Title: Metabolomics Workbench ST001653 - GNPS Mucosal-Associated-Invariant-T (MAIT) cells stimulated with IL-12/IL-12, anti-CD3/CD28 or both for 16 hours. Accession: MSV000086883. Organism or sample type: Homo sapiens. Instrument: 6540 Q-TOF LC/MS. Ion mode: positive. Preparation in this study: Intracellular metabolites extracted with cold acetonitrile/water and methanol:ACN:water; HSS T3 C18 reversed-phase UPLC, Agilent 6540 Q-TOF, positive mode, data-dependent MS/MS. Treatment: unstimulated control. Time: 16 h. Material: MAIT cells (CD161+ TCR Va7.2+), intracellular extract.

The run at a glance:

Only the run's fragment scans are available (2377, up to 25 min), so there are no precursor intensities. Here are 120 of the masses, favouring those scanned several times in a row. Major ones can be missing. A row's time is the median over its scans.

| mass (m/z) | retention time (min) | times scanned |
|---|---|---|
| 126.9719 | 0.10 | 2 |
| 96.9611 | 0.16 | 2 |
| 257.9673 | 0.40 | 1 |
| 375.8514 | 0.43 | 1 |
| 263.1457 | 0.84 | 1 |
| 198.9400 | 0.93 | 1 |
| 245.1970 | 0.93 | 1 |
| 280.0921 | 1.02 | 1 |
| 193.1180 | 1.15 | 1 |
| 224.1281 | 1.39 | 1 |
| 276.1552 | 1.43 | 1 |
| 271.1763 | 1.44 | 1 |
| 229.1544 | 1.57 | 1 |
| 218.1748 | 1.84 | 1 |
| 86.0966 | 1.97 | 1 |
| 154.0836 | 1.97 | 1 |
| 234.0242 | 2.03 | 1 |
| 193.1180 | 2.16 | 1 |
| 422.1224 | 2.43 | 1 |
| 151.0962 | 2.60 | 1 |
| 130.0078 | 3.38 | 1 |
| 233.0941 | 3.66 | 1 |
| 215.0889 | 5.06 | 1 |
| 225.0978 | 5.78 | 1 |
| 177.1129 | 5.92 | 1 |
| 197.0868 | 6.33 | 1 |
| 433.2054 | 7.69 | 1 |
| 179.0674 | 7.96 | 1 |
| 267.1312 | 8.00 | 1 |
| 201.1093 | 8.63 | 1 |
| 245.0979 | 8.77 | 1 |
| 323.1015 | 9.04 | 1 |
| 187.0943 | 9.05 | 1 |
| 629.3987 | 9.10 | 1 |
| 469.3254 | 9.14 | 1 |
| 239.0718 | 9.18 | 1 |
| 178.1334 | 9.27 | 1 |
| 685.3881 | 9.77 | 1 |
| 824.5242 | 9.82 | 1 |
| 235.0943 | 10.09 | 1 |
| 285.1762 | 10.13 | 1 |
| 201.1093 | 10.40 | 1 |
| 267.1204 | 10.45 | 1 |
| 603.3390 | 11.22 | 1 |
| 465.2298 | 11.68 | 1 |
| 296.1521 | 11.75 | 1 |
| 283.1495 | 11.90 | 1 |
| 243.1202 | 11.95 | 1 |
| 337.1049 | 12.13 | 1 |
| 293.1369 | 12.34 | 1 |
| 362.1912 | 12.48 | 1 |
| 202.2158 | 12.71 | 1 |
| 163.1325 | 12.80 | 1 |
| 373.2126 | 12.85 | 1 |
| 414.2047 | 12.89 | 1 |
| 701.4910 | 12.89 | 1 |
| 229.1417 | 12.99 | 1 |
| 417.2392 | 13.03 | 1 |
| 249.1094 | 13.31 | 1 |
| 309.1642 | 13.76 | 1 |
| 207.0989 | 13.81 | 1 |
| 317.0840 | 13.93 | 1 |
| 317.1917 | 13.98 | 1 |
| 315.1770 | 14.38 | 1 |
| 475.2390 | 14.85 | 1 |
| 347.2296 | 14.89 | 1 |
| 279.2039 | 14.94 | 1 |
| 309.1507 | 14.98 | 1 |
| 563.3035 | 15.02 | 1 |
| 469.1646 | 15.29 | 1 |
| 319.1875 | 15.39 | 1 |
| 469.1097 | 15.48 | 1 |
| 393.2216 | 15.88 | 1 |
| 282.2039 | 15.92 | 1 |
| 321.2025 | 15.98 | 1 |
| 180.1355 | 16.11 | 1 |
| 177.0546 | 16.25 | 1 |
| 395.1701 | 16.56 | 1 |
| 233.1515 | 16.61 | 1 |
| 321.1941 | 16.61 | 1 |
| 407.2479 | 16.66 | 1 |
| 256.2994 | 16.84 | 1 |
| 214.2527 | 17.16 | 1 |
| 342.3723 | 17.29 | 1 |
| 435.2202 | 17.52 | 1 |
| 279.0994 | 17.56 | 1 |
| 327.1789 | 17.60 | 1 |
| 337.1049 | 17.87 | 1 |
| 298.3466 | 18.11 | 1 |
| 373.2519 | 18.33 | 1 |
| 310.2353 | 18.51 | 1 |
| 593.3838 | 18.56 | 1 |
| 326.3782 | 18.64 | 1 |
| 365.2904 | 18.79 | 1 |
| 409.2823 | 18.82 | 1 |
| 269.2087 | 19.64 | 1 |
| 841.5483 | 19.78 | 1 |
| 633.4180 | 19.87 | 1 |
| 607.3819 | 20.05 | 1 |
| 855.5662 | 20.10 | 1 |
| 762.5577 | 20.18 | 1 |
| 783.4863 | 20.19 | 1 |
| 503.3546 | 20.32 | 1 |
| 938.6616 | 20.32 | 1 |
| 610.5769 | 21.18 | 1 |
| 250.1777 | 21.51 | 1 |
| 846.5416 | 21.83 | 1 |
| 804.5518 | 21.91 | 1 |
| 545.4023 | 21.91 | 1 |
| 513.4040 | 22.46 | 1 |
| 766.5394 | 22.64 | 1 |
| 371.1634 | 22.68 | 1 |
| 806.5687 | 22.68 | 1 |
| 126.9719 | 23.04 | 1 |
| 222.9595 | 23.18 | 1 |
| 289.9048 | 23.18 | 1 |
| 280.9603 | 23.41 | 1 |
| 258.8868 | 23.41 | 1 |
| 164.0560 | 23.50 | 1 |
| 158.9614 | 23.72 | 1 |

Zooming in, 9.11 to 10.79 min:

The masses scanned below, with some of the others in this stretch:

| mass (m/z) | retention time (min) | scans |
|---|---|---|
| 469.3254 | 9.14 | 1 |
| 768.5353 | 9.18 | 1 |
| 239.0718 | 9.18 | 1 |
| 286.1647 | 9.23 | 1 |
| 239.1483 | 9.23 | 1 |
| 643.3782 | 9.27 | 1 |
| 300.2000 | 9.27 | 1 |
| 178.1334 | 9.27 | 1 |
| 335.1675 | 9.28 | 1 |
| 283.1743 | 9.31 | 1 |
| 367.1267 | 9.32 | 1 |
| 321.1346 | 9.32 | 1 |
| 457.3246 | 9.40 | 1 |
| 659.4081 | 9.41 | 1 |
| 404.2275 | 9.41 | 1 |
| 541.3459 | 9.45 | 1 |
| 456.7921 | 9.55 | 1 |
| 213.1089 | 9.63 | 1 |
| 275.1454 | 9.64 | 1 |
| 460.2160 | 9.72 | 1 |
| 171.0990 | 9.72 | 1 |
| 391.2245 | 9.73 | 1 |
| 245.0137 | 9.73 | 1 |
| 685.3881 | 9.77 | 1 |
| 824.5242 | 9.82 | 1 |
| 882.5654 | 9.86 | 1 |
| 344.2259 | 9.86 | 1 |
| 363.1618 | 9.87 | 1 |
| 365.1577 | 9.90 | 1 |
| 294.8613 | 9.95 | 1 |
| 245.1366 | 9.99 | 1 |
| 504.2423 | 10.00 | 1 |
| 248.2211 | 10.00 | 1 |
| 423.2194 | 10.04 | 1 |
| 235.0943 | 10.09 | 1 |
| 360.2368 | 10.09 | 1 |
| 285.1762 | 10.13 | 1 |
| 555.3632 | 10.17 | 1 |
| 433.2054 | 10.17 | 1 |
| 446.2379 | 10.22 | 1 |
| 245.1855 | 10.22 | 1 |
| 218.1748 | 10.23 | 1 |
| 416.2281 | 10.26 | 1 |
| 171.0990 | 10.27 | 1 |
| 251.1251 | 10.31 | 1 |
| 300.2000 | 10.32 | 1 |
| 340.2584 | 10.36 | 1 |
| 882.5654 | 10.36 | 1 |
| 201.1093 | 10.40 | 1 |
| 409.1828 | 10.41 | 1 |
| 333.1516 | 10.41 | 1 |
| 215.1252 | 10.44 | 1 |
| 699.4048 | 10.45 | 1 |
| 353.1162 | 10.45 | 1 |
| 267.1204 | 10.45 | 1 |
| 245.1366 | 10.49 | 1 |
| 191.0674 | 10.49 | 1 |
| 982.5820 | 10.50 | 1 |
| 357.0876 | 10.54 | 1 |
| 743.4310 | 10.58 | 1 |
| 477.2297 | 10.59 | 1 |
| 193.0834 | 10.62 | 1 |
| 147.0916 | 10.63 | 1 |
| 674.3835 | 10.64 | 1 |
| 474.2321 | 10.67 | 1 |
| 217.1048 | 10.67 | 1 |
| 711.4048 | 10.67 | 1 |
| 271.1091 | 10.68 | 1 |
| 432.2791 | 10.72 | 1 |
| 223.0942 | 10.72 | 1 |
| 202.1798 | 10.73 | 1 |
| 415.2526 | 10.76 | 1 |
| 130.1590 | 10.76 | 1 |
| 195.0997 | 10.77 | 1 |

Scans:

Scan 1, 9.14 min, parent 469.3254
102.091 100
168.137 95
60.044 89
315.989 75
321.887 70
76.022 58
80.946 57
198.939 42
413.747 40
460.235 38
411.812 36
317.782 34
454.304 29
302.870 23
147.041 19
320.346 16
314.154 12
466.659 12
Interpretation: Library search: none. Formula: undetermined. Fragments with one fitting formula: 102.091 C5H12NO+, 60.044 C2H6NO+.

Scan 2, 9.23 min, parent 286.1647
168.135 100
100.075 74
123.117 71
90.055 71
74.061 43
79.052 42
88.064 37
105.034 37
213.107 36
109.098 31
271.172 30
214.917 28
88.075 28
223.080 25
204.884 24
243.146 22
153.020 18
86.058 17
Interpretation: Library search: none. Formula: undetermined. Fragments with one fitting formula: 123.117 C9H15+, 90.055 C3H8NO2+, 88.075 C4H10NO+.

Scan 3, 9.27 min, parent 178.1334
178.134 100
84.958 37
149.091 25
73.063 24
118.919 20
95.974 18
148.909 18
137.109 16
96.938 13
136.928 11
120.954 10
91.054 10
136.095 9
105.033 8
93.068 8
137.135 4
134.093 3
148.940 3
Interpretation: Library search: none. Formula: undetermined. Fragments with one fitting formula: 91.054 C7H7+. Often a marker: 91.054 (benzyl or tropylium); isomers are possible.

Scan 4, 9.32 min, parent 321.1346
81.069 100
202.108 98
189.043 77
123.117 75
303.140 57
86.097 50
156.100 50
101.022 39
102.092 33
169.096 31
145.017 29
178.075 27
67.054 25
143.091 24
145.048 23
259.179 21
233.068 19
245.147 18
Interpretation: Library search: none. Formula: undetermined. Fragments with one fitting formula: 123.117 C9H15+, 102.092 C5H12NO+, 86.097 C5H12N+, 81.069 C6H9+, 67.054 C5H7+. Often a marker: 86.097 (leucine or isoleucine immonium); isomers are possible.

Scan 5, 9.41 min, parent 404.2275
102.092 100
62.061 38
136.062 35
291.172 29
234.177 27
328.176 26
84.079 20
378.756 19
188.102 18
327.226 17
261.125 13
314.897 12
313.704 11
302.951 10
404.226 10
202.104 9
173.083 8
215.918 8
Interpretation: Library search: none. Formula: undetermined. Fragments with one fitting formula: 102.092 C5H12NO+, 62.061 C2H8NO+.

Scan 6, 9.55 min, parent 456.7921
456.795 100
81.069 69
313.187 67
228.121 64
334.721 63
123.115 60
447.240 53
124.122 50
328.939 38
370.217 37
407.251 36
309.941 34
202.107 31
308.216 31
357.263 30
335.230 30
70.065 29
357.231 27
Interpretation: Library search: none. Formula: undetermined. Fragments with one fitting formula: 81.069 C6H9+, 70.065 C4H8N+. Often a marker: 70.065 (proline immonium); isomers are possible.

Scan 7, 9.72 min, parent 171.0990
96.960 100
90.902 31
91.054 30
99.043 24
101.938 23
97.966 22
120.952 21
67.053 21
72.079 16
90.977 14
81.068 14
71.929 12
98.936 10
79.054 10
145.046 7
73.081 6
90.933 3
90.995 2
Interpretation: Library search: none. Formula: undetermined. Fragments with one fitting formula: 67.053 C5H7+.

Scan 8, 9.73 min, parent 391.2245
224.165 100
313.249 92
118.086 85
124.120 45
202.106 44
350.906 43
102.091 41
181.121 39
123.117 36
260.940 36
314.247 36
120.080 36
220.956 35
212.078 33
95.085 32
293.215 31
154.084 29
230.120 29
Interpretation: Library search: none. Formula: undetermined. Fragments with one fitting formula: 123.117 C9H15+, 120.080 C8H10N+, 118.086 C5H12NO2+, 95.085 C7H11+. Often a marker: 120.080 (phenylalanine immonium); isomers are possible.

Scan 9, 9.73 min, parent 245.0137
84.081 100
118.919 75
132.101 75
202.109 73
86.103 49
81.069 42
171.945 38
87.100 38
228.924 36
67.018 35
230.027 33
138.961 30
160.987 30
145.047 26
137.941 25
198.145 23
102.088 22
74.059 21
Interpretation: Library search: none. Formula: undetermined.

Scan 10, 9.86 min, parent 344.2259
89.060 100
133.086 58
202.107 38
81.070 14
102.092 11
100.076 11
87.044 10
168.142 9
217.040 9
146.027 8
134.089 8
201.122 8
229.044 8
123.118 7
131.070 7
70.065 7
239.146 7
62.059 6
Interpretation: [M+NH4]+ of C14H30O8; a weak lead is heptaethylene glycol, OCCOCCOCCOCCOCCOCCOCCO or something close to it.
Structure candidates for C14H30O8 [M+NH4]+, most likely first: heptaethylene glycol, OCCOCCOCCOCCOCCOCCOCCO: 0.32; none of these: 0.68
Assigned peaks: 81.070: C6H9+; 87.044: C4H7O2+; 89.060: C4H9O2+; 131.070: C6H11O3+; 133.086: C6H13O3+

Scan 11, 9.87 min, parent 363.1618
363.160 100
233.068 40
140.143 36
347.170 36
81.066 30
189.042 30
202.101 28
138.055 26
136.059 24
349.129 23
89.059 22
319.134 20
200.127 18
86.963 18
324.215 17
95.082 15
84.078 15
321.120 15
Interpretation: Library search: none. Formula: undetermined. Fragments with one fitting formula: 140.143 C9H18N+, 138.055 C7H8NO2+, 89.059 C4H9O2+. Often a marker: 89.059 (polyethylene glycol unit); isomers are possible.

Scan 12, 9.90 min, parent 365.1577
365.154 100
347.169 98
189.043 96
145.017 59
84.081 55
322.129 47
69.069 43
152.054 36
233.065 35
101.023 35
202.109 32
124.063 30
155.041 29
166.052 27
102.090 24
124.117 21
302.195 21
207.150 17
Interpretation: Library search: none. Formula: undetermined. Fragments with one fitting formula: 101.023 C4H5O3+, 84.081 C5H10N+. Often a marker: 84.081 (lysine or pipecolate immonium); isomers are possible.

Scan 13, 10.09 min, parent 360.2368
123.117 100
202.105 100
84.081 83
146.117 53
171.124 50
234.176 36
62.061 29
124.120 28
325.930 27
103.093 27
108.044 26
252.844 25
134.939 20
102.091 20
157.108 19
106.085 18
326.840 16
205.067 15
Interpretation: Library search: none. Formula: undetermined. Fragments with one fitting formula: 157.108 C6H13N4O+, 123.117 C9H15+, 84.081 C5H10N+. Often a marker: 84.081 (lysine or pipecolate immonium); isomers are possible.

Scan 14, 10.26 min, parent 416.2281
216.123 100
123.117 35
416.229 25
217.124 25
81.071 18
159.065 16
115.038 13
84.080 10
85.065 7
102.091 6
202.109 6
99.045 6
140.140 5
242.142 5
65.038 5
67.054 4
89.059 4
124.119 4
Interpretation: C20H34NO8+; most likely C20H33NO8 as [M+H]+. No structure assigned.
Structure candidates for C20H33NO8 [M+H]+, most likely first: COC(=O)CCC(=O)OCCN1C(C)(C)CC(OC(=O)CCC(=O)O)CC1(C)C (in silico): 0.17; none of these: 0.83
Assigned peaks: 65.038: C5H5+; 67.054: C5H7+; 81.071: C6H9+; 84.080: C5H10N+; 85.065: C5H9O+; 102.091: C5H12NO+; 115.038: C5H7O3+; 123.117: C9H15+; 159.065: C7H11O4+; 216.123: C10H18NO4+; 416.229: precursor

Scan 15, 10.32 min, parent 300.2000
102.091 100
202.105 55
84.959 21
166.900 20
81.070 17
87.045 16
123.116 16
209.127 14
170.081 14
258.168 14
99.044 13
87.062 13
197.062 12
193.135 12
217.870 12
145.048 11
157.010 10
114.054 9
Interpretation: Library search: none. Formula: undetermined. Fragments with one fitting formula: 81.070 C6H9+.

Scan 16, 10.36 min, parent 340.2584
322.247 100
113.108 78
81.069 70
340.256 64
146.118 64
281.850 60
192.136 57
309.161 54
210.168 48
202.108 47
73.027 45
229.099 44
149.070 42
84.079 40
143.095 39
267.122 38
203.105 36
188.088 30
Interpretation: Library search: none. Formula: undetermined. Losses from the precursor: H2O to 322.247. Fragments with one fitting formula: 146.118 C7H16NO2+, 113.108 C6H13N2+.

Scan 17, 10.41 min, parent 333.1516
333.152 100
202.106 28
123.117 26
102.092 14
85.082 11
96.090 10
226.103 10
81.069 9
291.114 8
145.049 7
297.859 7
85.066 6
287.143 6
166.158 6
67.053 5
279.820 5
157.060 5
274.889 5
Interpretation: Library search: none. Tentative formulas, best first: C11H21N6O6+, score 0.21. Fragments with one fitting formula: 157.060 C6H9N2O3+, 123.117 C9H15+, 102.092 C5H12NO+, 85.066 C5H9O+, 81.069 C6H9+.

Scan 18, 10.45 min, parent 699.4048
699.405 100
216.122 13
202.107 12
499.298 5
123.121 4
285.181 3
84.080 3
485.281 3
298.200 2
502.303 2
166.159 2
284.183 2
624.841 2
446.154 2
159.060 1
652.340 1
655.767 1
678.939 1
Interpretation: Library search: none. Formula: undetermined. Fragments with one fitting formula: 166.159 C11H20N+, 84.080 C5H10N+. Often a marker: 84.080 (lysine or pipecolate immonium); isomers are possible.

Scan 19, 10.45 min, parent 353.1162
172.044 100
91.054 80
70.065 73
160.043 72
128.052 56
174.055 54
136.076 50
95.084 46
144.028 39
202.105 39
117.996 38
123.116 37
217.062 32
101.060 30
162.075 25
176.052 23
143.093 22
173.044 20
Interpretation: C16H21N2O5S+; most likely C16H20N2O5S as [M+H]+. No structure assigned. Class: Carboxylic acids and derivatives.
Structure candidates for C16H20N2O5S [M+H]+, most likely first: Benzylpenicilloic acid, CC1(C)SC(C(NC(=O)Cc2ccccc2)C(=O)O)NC1C(=O)O: 0.33; CC1(C)C(C(=O)O)N2C(=O)C(NC(=O)Cc3ccccc3)C2[SH]1O: 0.14; none of these: 0.53
Assigned peaks: 70.065: C4H8N+; 91.054: C7H7+; 101.060: C5H9O2+; 117.996: C3H4NO2S+; 123.116: C9H15+; 136.076: C8H10NO+; 160.043: C6H10NO2S+; 162.075: C6H12NO4+; 172.044: C7H10NO2S+; 174.055: C10H8NO2+; 176.052: C10H10NS+

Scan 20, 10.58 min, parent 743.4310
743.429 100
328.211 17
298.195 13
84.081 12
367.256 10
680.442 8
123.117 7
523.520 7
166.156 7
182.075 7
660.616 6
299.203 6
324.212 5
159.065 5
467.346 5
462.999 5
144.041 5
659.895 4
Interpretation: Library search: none. Formula: undetermined. Fragments with one fitting formula: 123.117 C9H15+, 84.081 C5H10N+. Often a marker: 84.081 (lysine or pipecolate immonium); isomers are possible.

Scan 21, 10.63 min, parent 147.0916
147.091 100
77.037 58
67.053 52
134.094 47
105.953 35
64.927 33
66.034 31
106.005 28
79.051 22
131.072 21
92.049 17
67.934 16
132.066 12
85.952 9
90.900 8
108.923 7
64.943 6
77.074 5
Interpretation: Tentative composition C9H11N2+.

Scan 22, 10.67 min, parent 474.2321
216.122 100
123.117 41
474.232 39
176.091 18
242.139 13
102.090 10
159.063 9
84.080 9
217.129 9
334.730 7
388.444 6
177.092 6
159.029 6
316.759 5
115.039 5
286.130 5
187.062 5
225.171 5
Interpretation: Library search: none. Formula: undetermined. Fragments with one fitting formula: 123.117 C9H15+, 115.039 C5H7O3+.

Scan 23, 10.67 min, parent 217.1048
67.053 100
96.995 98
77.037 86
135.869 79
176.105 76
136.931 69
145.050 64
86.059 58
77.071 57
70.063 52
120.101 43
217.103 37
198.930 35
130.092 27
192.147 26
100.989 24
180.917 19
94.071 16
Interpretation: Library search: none. Formula: undetermined. Fragments with one fitting formula: 77.071 C2H9N2O+.

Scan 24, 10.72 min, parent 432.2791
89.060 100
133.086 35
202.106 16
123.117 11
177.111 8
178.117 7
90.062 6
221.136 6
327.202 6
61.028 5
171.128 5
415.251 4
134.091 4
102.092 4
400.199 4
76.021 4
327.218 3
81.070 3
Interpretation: [M+NH4]+ of C18H38O10, probably Nonaethylene glycol, OCCOCCOCCOCCOCCOCCOCCOCCOCCO.
Structure candidates for C18H38O10 [M+NH4]+, most likely first: Nonaethylene glycol, OCCOCCOCCOCCOCCOCCOCCOCCOCCO: 0.79; none of these: 0.21
Assigned peaks: 61.028: C2H5O2+; 89.060: C4H9O2+ (piece *CCOCCO); 123.117: C9H15+; 133.086: C6H13O3+ (piece *CCOCCOCCO); 327.202: C14H31O8+ (piece *OCCOCCOCCOCCOCCOCCOCCO)

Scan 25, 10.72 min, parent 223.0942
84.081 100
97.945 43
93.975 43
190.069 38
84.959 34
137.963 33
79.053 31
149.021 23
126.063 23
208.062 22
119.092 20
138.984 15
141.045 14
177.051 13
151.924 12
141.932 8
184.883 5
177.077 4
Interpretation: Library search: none. Formula: undetermined. Losses from the precursor: C2H6O to 177.051. Fragments with one fitting formula: 141.045 C9H5N2+, 84.081 C5H10N+. Often a marker: 84.081 (lysine or pipecolate immonium); isomers are possible.

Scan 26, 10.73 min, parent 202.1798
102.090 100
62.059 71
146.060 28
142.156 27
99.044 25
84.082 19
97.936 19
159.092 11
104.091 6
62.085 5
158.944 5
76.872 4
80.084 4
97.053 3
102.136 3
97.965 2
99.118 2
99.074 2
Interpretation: [M+H]+ of C11H23NO2, probably 4-Hydroxy-1-(2-hydroxyethyl)-2,2,6,6-tetramethylpiperidine, CC1(C)CC(O)CC(C)(C)N1CCO.

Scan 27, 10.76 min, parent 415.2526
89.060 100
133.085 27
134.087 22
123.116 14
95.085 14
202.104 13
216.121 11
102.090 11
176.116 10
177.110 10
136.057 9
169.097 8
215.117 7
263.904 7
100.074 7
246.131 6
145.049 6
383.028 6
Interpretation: Elutes with scan 24, and together they fit one molecule, C18H38O10, as [M+NH4]+ there and [M+H]+ here. [M+H]+ of C18H38O10, probably Nonaethylene glycol, OCCOCCOCCOCCOCCOCCOCCOCCOCCO.
Structure candidates for C18H38O10 [M+H]+, most likely first: Nonaethylene glycol, OCCOCCOCCOCCOCCOCCOCCOCCOCCO: 0.83; none of these: 0.17
Assigned peaks: 89.060: C4H9O2+ (piece *CCOCCO); 95.085: C7H11+; 123.116: C9H15+; 145.049: C6H9O4+

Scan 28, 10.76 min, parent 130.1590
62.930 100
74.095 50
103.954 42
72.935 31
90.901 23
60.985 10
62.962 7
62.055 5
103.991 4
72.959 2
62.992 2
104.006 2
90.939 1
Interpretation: Tentative composition C8H20N+. Some main peaks are unassigned, so the spectrum may be mixed.

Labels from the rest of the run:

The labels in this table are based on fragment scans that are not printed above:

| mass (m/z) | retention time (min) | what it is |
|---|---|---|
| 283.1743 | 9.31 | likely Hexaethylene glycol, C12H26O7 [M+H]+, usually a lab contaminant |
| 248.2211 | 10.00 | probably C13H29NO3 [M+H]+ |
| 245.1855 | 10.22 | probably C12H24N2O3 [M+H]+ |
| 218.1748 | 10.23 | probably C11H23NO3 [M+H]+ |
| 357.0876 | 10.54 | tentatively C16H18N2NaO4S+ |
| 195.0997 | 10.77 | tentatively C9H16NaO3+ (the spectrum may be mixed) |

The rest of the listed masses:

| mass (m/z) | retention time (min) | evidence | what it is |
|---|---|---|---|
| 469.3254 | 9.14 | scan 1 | unknown |
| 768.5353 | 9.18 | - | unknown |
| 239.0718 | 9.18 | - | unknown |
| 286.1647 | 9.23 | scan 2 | unknown |
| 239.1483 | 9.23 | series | likely a PEG-type polymer or detergent, in a series with steps of C2H4O |
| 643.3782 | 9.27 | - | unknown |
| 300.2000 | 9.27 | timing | probably [M+NH4]+ of the molecule that gives 283.1743 (likely Hexaethylene glycol), usually a lab contaminant |
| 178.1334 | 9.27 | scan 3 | unknown |
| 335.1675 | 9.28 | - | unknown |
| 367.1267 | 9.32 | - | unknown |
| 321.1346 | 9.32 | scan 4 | unknown |
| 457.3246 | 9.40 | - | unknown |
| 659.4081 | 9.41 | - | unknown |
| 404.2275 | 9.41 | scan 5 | unknown |
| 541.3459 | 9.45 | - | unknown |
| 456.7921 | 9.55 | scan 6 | unknown |
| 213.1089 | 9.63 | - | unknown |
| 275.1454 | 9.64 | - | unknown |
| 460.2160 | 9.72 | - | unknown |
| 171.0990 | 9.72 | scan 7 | unknown |
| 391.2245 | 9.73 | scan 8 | unknown |
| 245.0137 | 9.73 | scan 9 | unknown |
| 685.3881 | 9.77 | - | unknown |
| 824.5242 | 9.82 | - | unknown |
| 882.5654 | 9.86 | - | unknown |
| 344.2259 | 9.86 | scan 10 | tentatively heptaethylene glycol or an isomer, C14H30O8 [M+NH4]+, usually a lab contaminant |
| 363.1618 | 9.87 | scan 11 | unknown |
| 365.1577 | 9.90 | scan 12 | unknown |
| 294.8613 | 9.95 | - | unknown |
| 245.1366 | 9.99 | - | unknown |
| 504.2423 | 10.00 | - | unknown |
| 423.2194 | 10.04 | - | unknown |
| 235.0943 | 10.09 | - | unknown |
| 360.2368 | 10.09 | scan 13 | unknown |
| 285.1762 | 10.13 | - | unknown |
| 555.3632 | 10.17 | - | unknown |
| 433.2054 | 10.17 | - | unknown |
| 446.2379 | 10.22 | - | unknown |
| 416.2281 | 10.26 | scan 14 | probably C20H33NO8 [M+H]+ |
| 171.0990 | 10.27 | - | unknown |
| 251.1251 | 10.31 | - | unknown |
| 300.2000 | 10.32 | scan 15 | unknown |
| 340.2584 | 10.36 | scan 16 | unknown |
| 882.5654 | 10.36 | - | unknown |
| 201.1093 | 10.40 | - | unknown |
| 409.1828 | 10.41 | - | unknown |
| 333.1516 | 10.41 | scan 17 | unknown |
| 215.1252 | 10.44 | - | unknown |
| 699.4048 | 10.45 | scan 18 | unknown |
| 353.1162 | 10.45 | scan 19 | probably C16H20N2O5S [M+H]+ |
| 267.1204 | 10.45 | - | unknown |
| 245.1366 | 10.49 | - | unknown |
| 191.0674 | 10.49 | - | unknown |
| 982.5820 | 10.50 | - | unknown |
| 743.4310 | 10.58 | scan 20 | unknown |
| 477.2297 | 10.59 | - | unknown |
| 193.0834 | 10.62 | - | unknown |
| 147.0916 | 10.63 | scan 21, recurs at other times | tentatively C9H11N2+ (perhaps background, or a peak's tail) |
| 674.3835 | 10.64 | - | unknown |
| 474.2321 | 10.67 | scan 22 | unknown |
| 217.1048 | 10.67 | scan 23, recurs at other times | unknown (perhaps background, or a peak's tail) |
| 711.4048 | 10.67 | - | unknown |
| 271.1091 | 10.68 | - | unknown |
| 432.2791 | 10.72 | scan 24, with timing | probably [M+NH4]+ of the molecule that gives 415.2526 (likely Nonaethylene glycol), usually a lab contaminant |
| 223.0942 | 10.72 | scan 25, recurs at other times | unknown (perhaps background, or a peak's tail) |
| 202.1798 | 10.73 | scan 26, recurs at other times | likely 4-Hydroxy-1-(2-hydroxyethyl)-2,2,6,6-tetramethylpiperidine, C11H23NO2 [M+H]+, usually a lab contaminant (perhaps background, or a peak's tail) |
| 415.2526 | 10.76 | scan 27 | likely Nonaethylene glycol, C18H38O10 [M+H]+, usually a lab contaminant |
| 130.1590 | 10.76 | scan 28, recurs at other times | tentatively C8H20N+ (the spectrum may be mixed) (perhaps background, or a peak's tail) |

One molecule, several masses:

- At 9.31 min, 2 masses probably come from one molecule, likely Hexaethylene glycol (C12H26O7), usually a lab contaminant: 283.1743 [M+H]+ and 300.2000 [M+NH4]+.
- At 10.76 min, 2 masses probably come from one molecule, likely Nonaethylene glycol (C18H38O10), usually a lab contaminant: 415.2526 [M+H]+ and 432.2791 [M+NH4]+.